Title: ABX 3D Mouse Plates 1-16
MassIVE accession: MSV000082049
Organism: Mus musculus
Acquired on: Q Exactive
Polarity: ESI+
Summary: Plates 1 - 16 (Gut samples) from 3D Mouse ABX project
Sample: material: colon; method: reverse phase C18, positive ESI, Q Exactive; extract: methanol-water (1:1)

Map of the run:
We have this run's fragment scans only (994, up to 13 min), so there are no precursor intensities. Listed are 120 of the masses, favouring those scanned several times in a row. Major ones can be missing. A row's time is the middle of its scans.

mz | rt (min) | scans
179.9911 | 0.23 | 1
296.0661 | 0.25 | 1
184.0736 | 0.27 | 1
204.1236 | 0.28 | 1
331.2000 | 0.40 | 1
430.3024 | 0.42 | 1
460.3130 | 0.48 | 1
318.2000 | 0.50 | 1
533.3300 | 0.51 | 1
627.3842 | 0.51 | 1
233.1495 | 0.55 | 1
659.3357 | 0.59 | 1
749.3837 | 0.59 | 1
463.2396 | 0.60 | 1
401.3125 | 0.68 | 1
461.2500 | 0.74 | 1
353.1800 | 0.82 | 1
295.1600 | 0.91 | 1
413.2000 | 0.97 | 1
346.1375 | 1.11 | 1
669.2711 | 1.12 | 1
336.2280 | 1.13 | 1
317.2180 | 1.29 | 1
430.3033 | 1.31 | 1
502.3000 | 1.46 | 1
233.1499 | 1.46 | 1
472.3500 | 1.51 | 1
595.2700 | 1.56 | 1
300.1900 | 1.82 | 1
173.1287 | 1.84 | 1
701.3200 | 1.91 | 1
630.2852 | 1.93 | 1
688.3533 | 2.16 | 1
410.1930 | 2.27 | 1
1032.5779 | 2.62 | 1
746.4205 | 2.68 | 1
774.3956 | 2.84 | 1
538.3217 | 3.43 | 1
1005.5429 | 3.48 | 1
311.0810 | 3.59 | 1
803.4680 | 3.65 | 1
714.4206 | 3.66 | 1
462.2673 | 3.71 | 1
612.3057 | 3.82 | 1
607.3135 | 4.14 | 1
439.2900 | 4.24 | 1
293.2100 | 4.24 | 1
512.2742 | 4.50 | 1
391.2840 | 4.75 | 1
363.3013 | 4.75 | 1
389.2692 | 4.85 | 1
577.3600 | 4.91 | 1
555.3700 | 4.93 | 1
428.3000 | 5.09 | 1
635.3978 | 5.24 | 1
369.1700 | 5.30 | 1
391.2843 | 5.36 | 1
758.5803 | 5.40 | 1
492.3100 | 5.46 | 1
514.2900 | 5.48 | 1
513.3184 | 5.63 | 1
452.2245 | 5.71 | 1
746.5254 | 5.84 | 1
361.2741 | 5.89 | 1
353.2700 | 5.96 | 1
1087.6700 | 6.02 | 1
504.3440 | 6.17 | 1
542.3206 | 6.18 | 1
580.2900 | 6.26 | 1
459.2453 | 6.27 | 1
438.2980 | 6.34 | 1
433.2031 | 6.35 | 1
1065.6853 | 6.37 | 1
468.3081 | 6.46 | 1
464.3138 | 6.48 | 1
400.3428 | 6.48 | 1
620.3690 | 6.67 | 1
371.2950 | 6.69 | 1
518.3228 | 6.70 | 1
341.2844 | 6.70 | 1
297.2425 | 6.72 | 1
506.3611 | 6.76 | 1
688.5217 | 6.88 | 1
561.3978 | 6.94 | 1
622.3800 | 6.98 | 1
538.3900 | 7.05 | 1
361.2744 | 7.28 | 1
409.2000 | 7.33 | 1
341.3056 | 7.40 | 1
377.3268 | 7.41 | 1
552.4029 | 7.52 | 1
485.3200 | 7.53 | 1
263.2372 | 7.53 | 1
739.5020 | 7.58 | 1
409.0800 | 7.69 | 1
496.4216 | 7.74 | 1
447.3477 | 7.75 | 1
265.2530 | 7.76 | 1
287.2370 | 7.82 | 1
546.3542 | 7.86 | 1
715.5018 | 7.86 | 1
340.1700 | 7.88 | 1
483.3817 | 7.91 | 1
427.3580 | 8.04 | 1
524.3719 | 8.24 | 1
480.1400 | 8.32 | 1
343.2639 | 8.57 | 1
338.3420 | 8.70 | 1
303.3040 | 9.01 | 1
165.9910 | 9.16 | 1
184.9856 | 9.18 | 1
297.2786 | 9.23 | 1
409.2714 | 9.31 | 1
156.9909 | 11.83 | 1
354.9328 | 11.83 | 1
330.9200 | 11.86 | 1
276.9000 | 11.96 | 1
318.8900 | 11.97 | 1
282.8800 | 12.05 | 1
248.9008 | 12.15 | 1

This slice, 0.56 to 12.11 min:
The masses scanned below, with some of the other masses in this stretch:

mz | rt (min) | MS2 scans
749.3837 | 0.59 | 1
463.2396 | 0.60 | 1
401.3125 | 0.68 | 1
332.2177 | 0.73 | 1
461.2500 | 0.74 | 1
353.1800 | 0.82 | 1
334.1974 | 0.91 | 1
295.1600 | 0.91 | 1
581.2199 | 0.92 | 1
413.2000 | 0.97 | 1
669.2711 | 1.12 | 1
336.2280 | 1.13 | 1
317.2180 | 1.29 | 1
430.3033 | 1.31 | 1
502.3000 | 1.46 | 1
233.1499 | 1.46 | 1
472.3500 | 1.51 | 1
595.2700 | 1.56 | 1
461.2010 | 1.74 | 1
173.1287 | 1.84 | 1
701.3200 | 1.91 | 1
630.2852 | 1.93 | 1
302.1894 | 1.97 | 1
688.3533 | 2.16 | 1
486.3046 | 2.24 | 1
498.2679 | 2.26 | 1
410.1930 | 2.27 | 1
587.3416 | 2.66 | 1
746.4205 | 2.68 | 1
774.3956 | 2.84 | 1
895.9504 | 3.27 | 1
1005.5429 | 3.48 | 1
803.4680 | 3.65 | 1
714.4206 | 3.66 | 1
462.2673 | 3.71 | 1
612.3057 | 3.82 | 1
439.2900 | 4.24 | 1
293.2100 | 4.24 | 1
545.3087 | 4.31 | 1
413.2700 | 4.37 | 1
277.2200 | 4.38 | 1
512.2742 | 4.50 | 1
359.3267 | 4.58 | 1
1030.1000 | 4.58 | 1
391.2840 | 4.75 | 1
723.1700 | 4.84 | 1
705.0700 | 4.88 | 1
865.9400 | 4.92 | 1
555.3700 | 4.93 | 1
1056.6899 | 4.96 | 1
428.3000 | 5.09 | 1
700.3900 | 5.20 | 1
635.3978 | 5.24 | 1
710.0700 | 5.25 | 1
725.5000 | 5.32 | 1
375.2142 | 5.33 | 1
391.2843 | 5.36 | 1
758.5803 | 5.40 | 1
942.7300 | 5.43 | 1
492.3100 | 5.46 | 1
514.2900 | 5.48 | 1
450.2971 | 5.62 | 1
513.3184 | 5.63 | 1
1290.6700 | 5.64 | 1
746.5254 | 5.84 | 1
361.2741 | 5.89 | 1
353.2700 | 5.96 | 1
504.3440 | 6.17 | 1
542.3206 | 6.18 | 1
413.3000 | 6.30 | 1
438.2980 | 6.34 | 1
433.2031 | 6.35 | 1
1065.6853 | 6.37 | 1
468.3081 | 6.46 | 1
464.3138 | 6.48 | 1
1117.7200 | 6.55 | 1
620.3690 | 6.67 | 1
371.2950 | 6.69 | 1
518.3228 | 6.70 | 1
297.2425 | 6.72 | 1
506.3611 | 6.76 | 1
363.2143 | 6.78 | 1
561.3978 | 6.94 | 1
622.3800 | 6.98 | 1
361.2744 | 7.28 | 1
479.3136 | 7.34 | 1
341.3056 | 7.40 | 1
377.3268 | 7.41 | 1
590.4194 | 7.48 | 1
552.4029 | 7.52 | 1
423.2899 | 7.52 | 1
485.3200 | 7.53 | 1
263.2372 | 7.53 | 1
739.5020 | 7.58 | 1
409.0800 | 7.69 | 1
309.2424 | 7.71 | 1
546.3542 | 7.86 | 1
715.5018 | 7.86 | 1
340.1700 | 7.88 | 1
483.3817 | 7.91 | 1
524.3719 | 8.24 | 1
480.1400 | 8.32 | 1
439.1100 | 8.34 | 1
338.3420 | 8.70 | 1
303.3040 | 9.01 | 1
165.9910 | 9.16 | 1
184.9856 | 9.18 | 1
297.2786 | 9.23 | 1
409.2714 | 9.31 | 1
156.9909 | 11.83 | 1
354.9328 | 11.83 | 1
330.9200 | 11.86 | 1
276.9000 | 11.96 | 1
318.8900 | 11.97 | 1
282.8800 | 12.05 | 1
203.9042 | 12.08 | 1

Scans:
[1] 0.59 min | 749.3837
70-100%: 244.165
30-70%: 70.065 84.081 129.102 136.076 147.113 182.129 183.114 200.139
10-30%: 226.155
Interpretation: Likely formula C34H52N8O11 ([M+H]+, ion C34H53N8O11+). Likely class: Polypeptides.
Assigned peaks:
244.165 = C11H22N3O3+
226.155 = C11H20N3O2+
200.139 = C9H18N3O2+
183.114 = C9H15N2O2+
182.129 = C9H16N3O+
147.113 = C6H15N2O2+
136.076 = C8H10NO+
129.102 = C6H13N2O+
84.081 = C5H10N+
70.065 = C4H8N+

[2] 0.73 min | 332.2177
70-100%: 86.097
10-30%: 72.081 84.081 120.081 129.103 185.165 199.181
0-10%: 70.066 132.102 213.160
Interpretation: Likely formula C15H29N3O5 ([M+H]+, ion C15H30N3O5+). Likely class: Polypeptides.
Structure candidates for C15H29N3O5 [M+H]+, most likely first:
Ile-Ile-Ser, CCC(C)C(N)C(=O)NC(C(=O)NC(CO)C(=O)O)C(C)CC: 9%
Ile-Leu-Ser, CCC(C)C(N)C(=O)NC(CC(C)C)C(=O)NC(CO)C(=O)O: 8%
Leu-Ile-Ser, CCC(C)C(NC(=O)C(N)CC(C)C)C(=O)NC(CO)C(=O)O: 7%
Leu-Leu-Ser, CC(C)CC(N)C(=O)NC(CC(C)C)C(=O)NC(CO)C(=O)O: 5%
not listed: 71%
Assigned peaks:
213.160 = C11H21N2O2+
199.181 = C11H23N2O+
185.165 = C10H21N2O+
132.102 = C6H14NO2+
129.103 = C6H13N2O+
120.081 = C8H10N+
86.097 = C5H12N+
84.081 = C5H10N+
72.081 = C4H10N+
70.066 = C4H8N+

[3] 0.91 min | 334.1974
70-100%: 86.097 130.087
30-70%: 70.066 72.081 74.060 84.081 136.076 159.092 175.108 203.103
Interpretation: The ion is C14H28N3O6+.
Assigned peaks:
203.103 = C8H15N2O4+
175.108 = C7H15N2O3+
159.092 = C10H11N2+
136.076 = C8H10NO+
130.087 = C6H12NO2+
86.097 = C5H12N+
84.081 = C5H10N+
74.060 = C3H8NO+
72.081 = C4H10N+
70.066 = C4H8N+

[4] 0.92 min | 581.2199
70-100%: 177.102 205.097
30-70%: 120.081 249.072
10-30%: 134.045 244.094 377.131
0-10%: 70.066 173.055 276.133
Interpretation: Likely formula C24H32N6O11 ([M+H]+, ion C24H33N6O11+). Likely class: Carboxylic acids and derivatives.
Structure candidates for C24H32N6O11 [M+H]+, most likely first:
CC(NC(=O)C(Cc1ccccc1)NC(=O)CN)C(=O)NCC(=O)NC(CC(=O)O)C(=O)NC(CC(=O)O)C(=O)O (in silico): 14%
not listed: 86%
Assigned peaks:
377.131 = C13H21N4O9+
249.072 = C8H13N2O7+
244.094 = C9H14N3O5+
205.097 = C11H13N2O2+
177.102 = C10H13N2O+
173.055 = C6H9N2O4+
134.045 = C4H8NO4+
120.081 = C8H10N+
70.066 = C4H8N+

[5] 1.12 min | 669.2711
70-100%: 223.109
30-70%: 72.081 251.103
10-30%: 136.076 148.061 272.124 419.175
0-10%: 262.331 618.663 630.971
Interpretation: Small ions: 148.061 C5H10NO4+, 136.076 C8H10NO+, 72.081 C4H10N+.

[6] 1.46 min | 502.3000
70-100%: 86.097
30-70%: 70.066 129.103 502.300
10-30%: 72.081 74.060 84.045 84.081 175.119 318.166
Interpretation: Ion formula probably C21H40N7O7+. A better scan would help confirm this.
Assigned peaks:
502.300 = C21H40N7O7+ precursor
318.166 = C13H24N3O6+
175.119 = C6H15N4O2+
129.103 = C6H13N2O+
86.097 = C5H12N+
84.081 = C5H10N+
84.045 = C4H6NO+
74.060 = C3H8NO+
72.081 = C4H10N+
70.066 = C4H8N+

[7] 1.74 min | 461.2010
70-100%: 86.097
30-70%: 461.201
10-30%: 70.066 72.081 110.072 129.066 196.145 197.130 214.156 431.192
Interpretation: Tentative formulas, best first: C26H29N4O2S+, score 0.21. Mass differences fit CH2O to 431.192. Small ions: 129.066 C5H9N2O2+, 110.072 C5H8N3+, 86.097 C5H12N+, 72.081 C4H10N+, 70.066 C4H8N+.

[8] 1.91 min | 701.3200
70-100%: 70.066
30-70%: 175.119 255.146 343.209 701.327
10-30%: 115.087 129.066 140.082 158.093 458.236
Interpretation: Likely formula C27H44N10O12 ([M+H]+, ion C27H45N10O12+).
Structure candidates for C27H44N10O12 [M+H]+, most likely first:
CC(N)C(=O)NCC(=O)NC(CC(=O)O)C(=O)NC(CC(=O)O)C(=O)NC(C)C(=O)N1CCCC1C(=O)NC(CCCN=C(N)N)C(=O)O: 18%
not listed: 82%
Assigned peaks:
701.327 = C27H45N10O12+ precursor
255.146 = C11H19N4O3+
175.119 = C6H15N4O2+
158.093 = C6H12N3O2+
140.082 = C6H10N3O+
129.066 = C5H9N2O2+
115.087 = C5H11N2O+
70.066 = C4H8N+

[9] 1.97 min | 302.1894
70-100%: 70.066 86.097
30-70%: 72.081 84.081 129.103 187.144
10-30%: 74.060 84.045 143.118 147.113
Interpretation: Tentative formulas, best first: C14H28N3O2S+, score 0.17. Small ions: 147.113 C6H15N2O2+, 143.118 C7H15N2O+, 129.103 C6H13N2O+, 86.097 C5H12N+, 84.081 C5H10N+, 84.045 C4H6NO+, 74.060 C3H8NO+, 72.081 C4H10N+, 70.066 C4H8N+.

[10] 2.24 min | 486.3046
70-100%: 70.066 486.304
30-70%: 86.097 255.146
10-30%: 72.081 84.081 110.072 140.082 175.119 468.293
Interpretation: Likely formula C21H39N7O6 ([M+H]+, ion C21H40N7O6+). Likely class: Polypeptides.
Assigned peaks:
486.304 = C21H40N7O6+ precursor
468.293 = C21H38N7O5+ (H2O lost)
255.146 = C11H19N4O3+
175.119 = C6H15N4O2+
140.082 = C6H10N3O+
110.072 = C5H8N3+
86.097 = C5H12N+
84.081 = C5H10N+
72.081 = C4H10N+
70.066 = C4H8N+

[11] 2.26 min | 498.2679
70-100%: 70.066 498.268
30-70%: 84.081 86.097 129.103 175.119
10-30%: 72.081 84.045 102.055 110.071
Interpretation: Likely formula C21H35N7O7 ([M+H]+, ion C21H36N7O7+). Likely class: Polypeptides.
Assigned peaks:
498.268 = C21H36N7O7+ precursor
175.119 = C6H15N4O2+
129.103 = C6H13N2O+
110.071 = C5H8N3+
102.055 = C4H8NO2+
86.097 = C5H12N+
84.081 = C5H10N+
84.045 = C4H6NO+
72.081 = C4H10N+
70.066 = C4H8N+

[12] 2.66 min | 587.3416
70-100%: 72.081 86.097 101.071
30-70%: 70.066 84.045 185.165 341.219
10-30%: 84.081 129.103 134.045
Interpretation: Likely formula C26H46N6O9 ([M+H]+, ion C26H47N6O9+). Likely class: Carboxylic acids and derivatives.
Assigned peaks:
185.165 = C10H21N2O+
134.045 = C4H8NO4+
129.103 = C6H13N2O+
101.071 = C4H9N2O+
86.097 = C5H12N+
84.081 = C5H10N+
84.045 = C4H6NO+
72.081 = C4H10N+
70.066 = C4H8N+

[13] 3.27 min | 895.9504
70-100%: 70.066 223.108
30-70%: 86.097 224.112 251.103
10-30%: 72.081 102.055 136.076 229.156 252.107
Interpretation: Small ions: 136.076 C8H10NO+, 102.055 C4H8NO2+, 86.097 C5H12N+, 72.081 C4H10N+, 70.066 C4H8N+.

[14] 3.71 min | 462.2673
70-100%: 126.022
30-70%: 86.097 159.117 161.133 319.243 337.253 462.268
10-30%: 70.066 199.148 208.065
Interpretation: Ion formula probably C26H40NO4S+.
Assigned peaks:
462.268 = C26H40NO4S+ precursor
337.253 = C24H33O+
319.243 = C24H31+
208.065 = C7H14NO4S+
199.148 = C15H19+
161.133 = C12H17+
159.117 = C12H15+
126.022 = C2H8NO3S+
86.097 = C5H12N+
70.066 = C4H8N+

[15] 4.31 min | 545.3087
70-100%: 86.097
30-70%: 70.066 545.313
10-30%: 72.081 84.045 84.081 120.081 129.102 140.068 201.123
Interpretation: Small ions: 129.102 C6H13N2O+, 120.081 C8H10N+, 86.097 C5H12N+, 84.081 C5H10N+, 84.045 C4H6NO+, 72.081 C4H10N+, 70.066 C4H8N+.

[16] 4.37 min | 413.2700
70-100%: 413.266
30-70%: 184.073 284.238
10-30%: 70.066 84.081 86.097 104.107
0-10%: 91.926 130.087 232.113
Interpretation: Small ions: 130.087 C6H12NO2+, 104.107 C5H14NO+, 86.097 C5H12N+, 84.081 C5H10N+, 70.066 C4H8N+.

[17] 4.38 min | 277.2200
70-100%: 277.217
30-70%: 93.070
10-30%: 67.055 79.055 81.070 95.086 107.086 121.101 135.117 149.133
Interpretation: Tentative formulas, best first: C15H33O2S+, score 0.18. Small ions: 67.055 C5H7+.

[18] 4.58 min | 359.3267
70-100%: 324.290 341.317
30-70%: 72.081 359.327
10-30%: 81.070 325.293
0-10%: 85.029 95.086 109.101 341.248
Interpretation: Likely formula C20H42N2O3 ([M+H]+, ion C20H43N2O3+).
Structure candidates for C20H42N2O3 [M+H]+, most likely first:
NCCCCNC(=O)CCCCCCCCC(O)CCCCCCO (in silico): 9%
NCCCCNC(=O)CCCCCCCC(O)CCCCCCCO (in silico): 7%
not listed: 84%
Assigned peaks:
359.327 = C20H43N2O3+ precursor
341.317 = C20H41N2O2+ (H2O lost)
324.290 = C20H38NO2+ (H2O + NH3 lost)
109.101 = C8H13+
95.086 = C7H11+
85.029 = C4H5O2+
81.070 = C6H9+
72.081 = C4H10N+

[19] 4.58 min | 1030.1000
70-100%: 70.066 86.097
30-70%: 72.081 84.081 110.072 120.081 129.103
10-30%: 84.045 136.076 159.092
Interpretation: Small ions: 159.092 C10H11N2+, 136.076 C8H10NO+, 129.103 C6H13N2O+, 120.081 C8H10N+, 110.072 C5H8N3+, 86.097 C5H12N+, 84.081 C5H10N+, 84.045 C4H6NO+, 72.081 C4H10N+, 70.066 C4H8N+.

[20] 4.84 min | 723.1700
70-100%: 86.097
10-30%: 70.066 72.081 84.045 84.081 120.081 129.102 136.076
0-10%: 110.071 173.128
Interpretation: Level 4: C22H34N4O23 | [M+H]+.
Assigned peaks:
173.128 = C8H17N2O2+
136.076 = C8H10NO+
129.102 = C6H13N2O+
120.081 = C8H10N+
110.071 = C5H8N3+
86.097 = C5H12N+
84.081 = C5H10N+
84.045 = C4H6NO+
72.081 = C4H10N+
70.066 = C4H8N+

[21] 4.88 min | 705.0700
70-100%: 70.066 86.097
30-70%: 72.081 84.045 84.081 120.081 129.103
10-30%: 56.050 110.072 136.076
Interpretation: Small ions: 136.076 C8H10NO+, 129.103 C6H13N2O+, 120.081 C8H10N+, 86.097 C5H12N+, 84.081 C5H10N+, 84.045 C4H6NO+, 72.081 C4H10N+, 70.066 C4H8N+, 56.050 C3H6N+.

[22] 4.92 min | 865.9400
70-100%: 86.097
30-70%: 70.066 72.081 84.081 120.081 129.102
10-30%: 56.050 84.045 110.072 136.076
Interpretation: Small ions: 136.076 C8H10NO+, 129.102 C6H13N2O+, 120.081 C8H10N+, 110.072 C5H8N3+, 86.097 C5H12N+, 84.081 C5H10N+, 84.045 C4H6NO+, 72.081 C4H10N+, 70.066 C4H8N+, 56.050 C3H6N+.

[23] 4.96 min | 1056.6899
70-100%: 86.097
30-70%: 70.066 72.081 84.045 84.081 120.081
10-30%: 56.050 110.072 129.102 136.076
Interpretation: Small ions: 136.076 C8H10NO+, 129.102 C6H13N2O+, 120.081 C8H10N+, 110.072 C5H8N3+, 86.097 C5H12N+, 84.081 C5H10N+, 84.045 C4H6NO+, 72.081 C4H10N+, 70.066 C4H8N+, 56.050 C3H6N+.

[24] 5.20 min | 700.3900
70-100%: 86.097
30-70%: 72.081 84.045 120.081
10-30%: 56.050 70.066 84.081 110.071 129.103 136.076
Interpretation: Small ions: 136.076 C8H10NO+, 129.103 C6H13N2O+, 120.081 C8H10N+, 110.071 C5H8N3+, 86.097 C5H12N+, 84.081 C5H10N+, 84.045 C4H6NO+, 72.081 C4H10N+, 70.066 C4H8N+, 56.050 C3H6N+.

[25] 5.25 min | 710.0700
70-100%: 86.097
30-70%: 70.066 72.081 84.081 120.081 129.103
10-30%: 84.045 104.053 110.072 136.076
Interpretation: Small ions: 136.076 C8H10NO+, 129.103 C6H13N2O+, 120.081 C8H10N+, 110.072 C5H8N3+, 86.097 C5H12N+, 84.081 C5H10N+, 84.045 C4H6NO+, 72.081 C4H10N+, 70.066 C4H8N+.

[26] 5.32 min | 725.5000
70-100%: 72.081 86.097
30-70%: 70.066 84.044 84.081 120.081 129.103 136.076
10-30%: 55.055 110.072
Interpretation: Small ions: 136.076 C8H10NO+, 129.103 C6H13N2O+, 120.081 C8H10N+, 110.072 C5H8N3+, 86.097 C5H12N+, 84.081 C5H10N+, 84.044 C4H6NO+, 72.081 C4H10N+, 70.066 C4H8N+, 55.055 C4H7+.

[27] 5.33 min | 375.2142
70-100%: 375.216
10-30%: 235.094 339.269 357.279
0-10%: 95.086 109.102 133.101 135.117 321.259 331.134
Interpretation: The ion is C20H32NaO5+.
Structure candidates for C20H32O5 [M+Na]+, most likely first:
Thromboxane A2, CCCCCC(O)C=CC1OC2CC(O2)C1CC=CCCCC(=O)O: 17%
CC1CCC2C(C)(CO)C(O)CCC2(C)C12CCC1(COC(=O)C1)O2: 4%
not listed: 79%
Assigned peaks:
375.216 = C20H32NaO5+ precursor
235.094 = C11H16NaO4+
135.117 = C10H15+
133.101 = C10H13+
109.102 = C8H13+
95.086 = C7H11+

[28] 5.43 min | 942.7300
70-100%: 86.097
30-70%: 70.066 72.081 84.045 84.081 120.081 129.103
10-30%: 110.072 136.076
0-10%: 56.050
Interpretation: Small ions: 136.076 C8H10NO+, 129.103 C6H13N2O+, 120.081 C8H10N+, 110.072 C5H8N3+, 86.097 C5H12N+, 84.081 C5H10N+, 84.045 C4H6NO+, 72.081 C4H10N+, 70.066 C4H8N+, 56.050 C3H6N+.

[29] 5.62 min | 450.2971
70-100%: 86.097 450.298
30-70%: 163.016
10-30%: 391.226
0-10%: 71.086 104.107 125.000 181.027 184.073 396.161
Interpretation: The ion is C22H45NO6P+. Likely class: Glycerophospholipids.
Assigned peaks:
450.298 = C22H45NO6P+ precursor
391.226 = C19H36O6P+ (C3H9N lost)
184.073 = C5H15NO4P+
181.027 = C5H10O5P+
163.016 = C5H8O4P+
125.000 = C2H6O4P+
104.107 = C5H14NO+
86.097 = C5H12N+
71.086 = C5H11+

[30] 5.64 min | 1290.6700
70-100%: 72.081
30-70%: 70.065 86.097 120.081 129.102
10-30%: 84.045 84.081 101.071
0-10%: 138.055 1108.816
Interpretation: Small ions: 138.055 C7H8NO2+, 129.102 C6H13N2O+, 120.081 C8H10N+, 101.071 C4H9N2O+, 86.097 C5H12N+, 84.081 C5H10N+, 84.045 C4H6NO+, 72.081 C4H10N+, 70.065 C4H8N+.

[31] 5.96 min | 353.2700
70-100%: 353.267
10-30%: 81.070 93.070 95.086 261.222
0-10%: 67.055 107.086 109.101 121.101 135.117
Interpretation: Tentative: MG 18:3 (C21H36O4, [M+H]+). Double-bond position and branching are not determined. Compound class: monoacylglycerol.
Assigned peaks:
353.267 = C21H37O4+ precursor
261.222 = C18H29O+ (C3H8O3 lost)
135.117 = C10H15+
121.101 = C9H13+
109.101 = C8H13+
107.086 = C8H11+
95.086 = C7H11+
93.070 = C7H9+
81.070 = C6H9+
67.055 = C5H7+

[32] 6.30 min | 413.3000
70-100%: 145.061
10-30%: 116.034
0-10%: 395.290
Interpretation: The ion is C22H41N2O5+. Likely class: Carboxylic acids and derivatives.
Assigned peaks:
395.290 = C22H39N2O4+ (H2O lost)
145.061 = C5H9N2O3+
116.034 = C4H6NO3+

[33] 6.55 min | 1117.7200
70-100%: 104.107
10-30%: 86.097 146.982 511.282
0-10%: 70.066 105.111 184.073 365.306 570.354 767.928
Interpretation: Probably LPC 20:2, C28H54NO7P, as [2M+Na]+. Another ion of the same compound would help confirm this.
Assigned peaks:
146.982 = C2H5NaO4P+
104.107 = C5H14NO+
86.097 = C5H12N+

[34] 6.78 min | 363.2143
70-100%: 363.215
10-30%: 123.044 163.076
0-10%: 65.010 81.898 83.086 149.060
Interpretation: Ion formula probably C19H32NaO5+. Another ion of the same compound would help confirm this.
Assigned peaks:
363.215 = C19H32NaO5+ precursor
163.076 = C10H11O2+
149.060 = C9H9O2+
123.044 = C7H7O2+
83.086 = C6H11+

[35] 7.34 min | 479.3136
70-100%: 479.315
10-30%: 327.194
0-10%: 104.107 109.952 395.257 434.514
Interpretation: The ion is C29H44NaO4+.
Structure candidates for C29H44O4 [M+Na]+, most likely first:
Callystatin A, CCC(C=CC1CC=CC(=O)O1)=CC(C)CC=CC(C)=CC(C)C(=O)C(C)C(O)C(C)CC: 11%
not listed: 89%
Assigned peaks:
479.315 = C29H44NaO4+ precursor
395.257 = C24H36NaO3+ (C5H8O lost)
327.194 = C19H28NaO3+

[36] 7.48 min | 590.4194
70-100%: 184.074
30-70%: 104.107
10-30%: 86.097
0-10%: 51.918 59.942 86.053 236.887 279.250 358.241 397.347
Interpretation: Lipid: LPC 23:2 (C31H60NO7P, [M+H]+).
Assigned peaks:
397.347 = C28H45O+
184.074 = C5H15NO4P+
104.107 = C5H14NO+
86.097 = C5H12N+

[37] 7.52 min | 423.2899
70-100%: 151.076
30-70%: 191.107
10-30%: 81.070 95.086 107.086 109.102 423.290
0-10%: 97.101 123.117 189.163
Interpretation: The ion is C28H39O3+.
Assigned peaks:
423.290 = C28H39O3+ precursor
191.107 = C12H15O2+
189.163 = C14H21+
151.076 = C9H11O2+
123.117 = C9H15+
109.102 = C8H13+
107.086 = C8H11+
97.101 = C7H13+
95.086 = C7H11+
81.070 = C6H9+

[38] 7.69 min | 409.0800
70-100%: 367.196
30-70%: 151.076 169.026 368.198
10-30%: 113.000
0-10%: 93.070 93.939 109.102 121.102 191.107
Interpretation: Small ions: 109.102 C8H13+, 93.070 C7H9+.

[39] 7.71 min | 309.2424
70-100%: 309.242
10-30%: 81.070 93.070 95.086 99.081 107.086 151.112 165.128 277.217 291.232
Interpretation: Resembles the [M+H]+ spectrum of FA 18:3;O (m/z 295.2268); the precursor differs by +CH2. So [M+H]+ of C19H32O3. Suggests one more CH2 (methylated form or homolog). Treat the relationship as a lead only.
Assigned peaks:
309.242 = C19H33O3+ precursor
291.232 = C19H31O2+ (H2O lost)
277.217 = C18H29O2+ (CH4O lost)
165.128 = C11H17O+
151.112 = C10H15O+
107.086 = C8H11+
99.081 = C6H11O+
95.086 = C7H11+
93.070 = C7H9+
81.070 = C6H9+

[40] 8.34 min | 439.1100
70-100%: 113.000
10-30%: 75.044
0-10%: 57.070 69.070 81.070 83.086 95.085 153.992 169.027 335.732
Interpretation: Small ions: 95.085 C7H11+, 83.086 C6H11+, 81.070 C6H9+, 75.044 C3H7O2+, 69.070 C5H9+, 57.070 C4H9+.

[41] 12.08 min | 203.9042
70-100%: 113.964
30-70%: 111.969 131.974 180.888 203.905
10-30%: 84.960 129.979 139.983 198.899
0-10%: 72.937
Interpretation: Likely inorganic or metal-containing ion.

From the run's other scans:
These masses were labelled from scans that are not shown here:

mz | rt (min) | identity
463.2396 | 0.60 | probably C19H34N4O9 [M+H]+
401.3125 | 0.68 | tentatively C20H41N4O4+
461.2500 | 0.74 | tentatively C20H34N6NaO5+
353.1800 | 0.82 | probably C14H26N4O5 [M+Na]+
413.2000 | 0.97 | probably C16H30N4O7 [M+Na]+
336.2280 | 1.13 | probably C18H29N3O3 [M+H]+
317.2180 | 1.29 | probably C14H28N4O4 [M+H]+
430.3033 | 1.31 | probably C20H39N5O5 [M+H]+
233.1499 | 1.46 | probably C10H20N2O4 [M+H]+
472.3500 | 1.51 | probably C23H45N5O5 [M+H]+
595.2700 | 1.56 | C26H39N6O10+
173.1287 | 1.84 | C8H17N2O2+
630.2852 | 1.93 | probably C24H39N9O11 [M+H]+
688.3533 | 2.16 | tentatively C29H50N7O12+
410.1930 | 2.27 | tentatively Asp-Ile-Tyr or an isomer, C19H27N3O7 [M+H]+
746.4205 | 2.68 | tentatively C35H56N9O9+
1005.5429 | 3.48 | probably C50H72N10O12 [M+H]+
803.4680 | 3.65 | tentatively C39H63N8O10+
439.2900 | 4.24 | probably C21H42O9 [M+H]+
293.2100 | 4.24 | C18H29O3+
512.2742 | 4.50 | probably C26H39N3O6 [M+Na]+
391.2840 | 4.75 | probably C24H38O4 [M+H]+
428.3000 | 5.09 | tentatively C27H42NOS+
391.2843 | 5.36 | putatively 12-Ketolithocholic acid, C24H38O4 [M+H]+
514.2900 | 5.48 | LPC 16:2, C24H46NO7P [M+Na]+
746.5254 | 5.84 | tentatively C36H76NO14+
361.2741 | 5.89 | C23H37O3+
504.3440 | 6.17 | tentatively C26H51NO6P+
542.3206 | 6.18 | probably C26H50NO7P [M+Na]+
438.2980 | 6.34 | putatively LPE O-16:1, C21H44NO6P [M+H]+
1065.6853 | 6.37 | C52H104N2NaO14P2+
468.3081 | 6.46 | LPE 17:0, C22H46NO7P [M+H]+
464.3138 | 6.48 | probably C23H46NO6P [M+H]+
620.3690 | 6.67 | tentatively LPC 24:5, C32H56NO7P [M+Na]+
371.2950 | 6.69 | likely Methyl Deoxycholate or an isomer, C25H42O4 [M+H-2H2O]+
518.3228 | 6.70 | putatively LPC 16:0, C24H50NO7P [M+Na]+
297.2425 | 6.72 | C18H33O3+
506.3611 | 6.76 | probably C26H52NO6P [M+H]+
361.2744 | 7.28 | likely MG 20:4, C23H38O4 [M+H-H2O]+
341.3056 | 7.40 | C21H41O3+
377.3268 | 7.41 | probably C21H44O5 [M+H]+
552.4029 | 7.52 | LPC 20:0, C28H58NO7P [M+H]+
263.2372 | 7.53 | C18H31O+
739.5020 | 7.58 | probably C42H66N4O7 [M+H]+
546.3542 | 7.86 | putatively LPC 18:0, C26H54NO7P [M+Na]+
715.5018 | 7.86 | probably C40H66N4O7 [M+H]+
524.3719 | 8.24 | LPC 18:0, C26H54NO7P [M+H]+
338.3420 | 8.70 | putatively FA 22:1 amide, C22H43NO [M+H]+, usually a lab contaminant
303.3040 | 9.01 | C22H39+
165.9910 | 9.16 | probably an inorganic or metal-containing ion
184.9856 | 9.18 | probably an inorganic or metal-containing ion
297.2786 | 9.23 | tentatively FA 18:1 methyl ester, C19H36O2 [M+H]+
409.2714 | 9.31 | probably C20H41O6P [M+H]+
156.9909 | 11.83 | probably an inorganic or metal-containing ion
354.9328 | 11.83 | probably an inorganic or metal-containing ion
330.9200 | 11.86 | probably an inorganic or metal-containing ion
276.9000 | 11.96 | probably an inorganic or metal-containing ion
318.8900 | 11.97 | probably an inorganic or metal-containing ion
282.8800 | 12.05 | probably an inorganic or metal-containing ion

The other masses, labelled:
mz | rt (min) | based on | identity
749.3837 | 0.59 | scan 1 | probably C34H52N8O11 [M+H]+
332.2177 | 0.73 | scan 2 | probably C15H29N3O5 [M+H]+
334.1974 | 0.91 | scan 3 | C14H28N3O6+
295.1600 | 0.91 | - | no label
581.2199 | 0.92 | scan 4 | probably C24H32N6O11 [M+H]+
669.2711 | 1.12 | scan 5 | no label
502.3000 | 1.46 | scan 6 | tentatively C21H40N7O7+
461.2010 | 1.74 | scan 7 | no label
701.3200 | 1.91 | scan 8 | probably C27H44N10O12 [M+H]+
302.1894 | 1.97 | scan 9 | no label
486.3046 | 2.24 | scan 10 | probably C21H39N7O6 [M+H]+
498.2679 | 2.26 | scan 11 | probably C21H35N7O7 [M+H]+
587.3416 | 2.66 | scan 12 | probably C26H46N6O9 [M+H]+
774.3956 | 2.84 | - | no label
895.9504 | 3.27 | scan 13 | no label
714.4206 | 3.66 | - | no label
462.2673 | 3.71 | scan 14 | tentatively C26H40NO4S+
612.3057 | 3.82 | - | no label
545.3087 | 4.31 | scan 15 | no label
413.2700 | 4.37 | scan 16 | no label
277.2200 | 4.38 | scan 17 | no label
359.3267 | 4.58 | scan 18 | probably C20H42N2O3 [M+H]+
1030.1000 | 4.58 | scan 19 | no label
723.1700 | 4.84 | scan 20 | probably C22H34N4O23 [M+H]+
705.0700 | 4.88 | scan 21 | no label
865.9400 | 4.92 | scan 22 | no label
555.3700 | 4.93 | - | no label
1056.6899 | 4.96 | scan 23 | no label
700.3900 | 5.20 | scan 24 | no label
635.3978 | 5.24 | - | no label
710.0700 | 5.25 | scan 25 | no label
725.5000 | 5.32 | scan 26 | no label
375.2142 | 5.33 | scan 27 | C20H32NaO5+
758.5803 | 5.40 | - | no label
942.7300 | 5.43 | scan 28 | no label
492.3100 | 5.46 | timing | probably [M+H]+ of the molecule that gives 514.2900 (LPC 16:2)
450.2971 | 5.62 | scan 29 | C22H45NO6P+
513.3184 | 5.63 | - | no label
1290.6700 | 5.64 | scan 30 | no label
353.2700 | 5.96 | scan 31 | tentatively MG 18:3 or an isomer, C21H36O4 [M+H]+
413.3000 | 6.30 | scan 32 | C22H41N2O5+
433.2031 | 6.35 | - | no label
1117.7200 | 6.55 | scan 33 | likely LPC 20:2, C28H54NO7P [2M+Na]+
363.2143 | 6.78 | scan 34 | tentatively C19H32NaO5+
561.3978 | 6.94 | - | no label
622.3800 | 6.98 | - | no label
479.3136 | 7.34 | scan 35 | C29H44NaO4+
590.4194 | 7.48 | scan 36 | LPC 23:2, C31H60NO7P [M+H]+
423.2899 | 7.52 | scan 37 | C28H39O3+
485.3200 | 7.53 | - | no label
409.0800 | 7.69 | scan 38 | no label
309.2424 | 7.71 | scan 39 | probably C19H32O3 [M+H]+
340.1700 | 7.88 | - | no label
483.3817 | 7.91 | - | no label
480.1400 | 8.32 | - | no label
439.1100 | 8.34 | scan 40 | no label
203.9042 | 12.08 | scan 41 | probably an inorganic or metal-containing ion

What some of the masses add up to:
- At 5.48 min, 2 masses probably come from one molecule, LPC 16:2 (C24H46NO7P): 514.2900 [M+Na]+ and 492.3100 [M+H]+.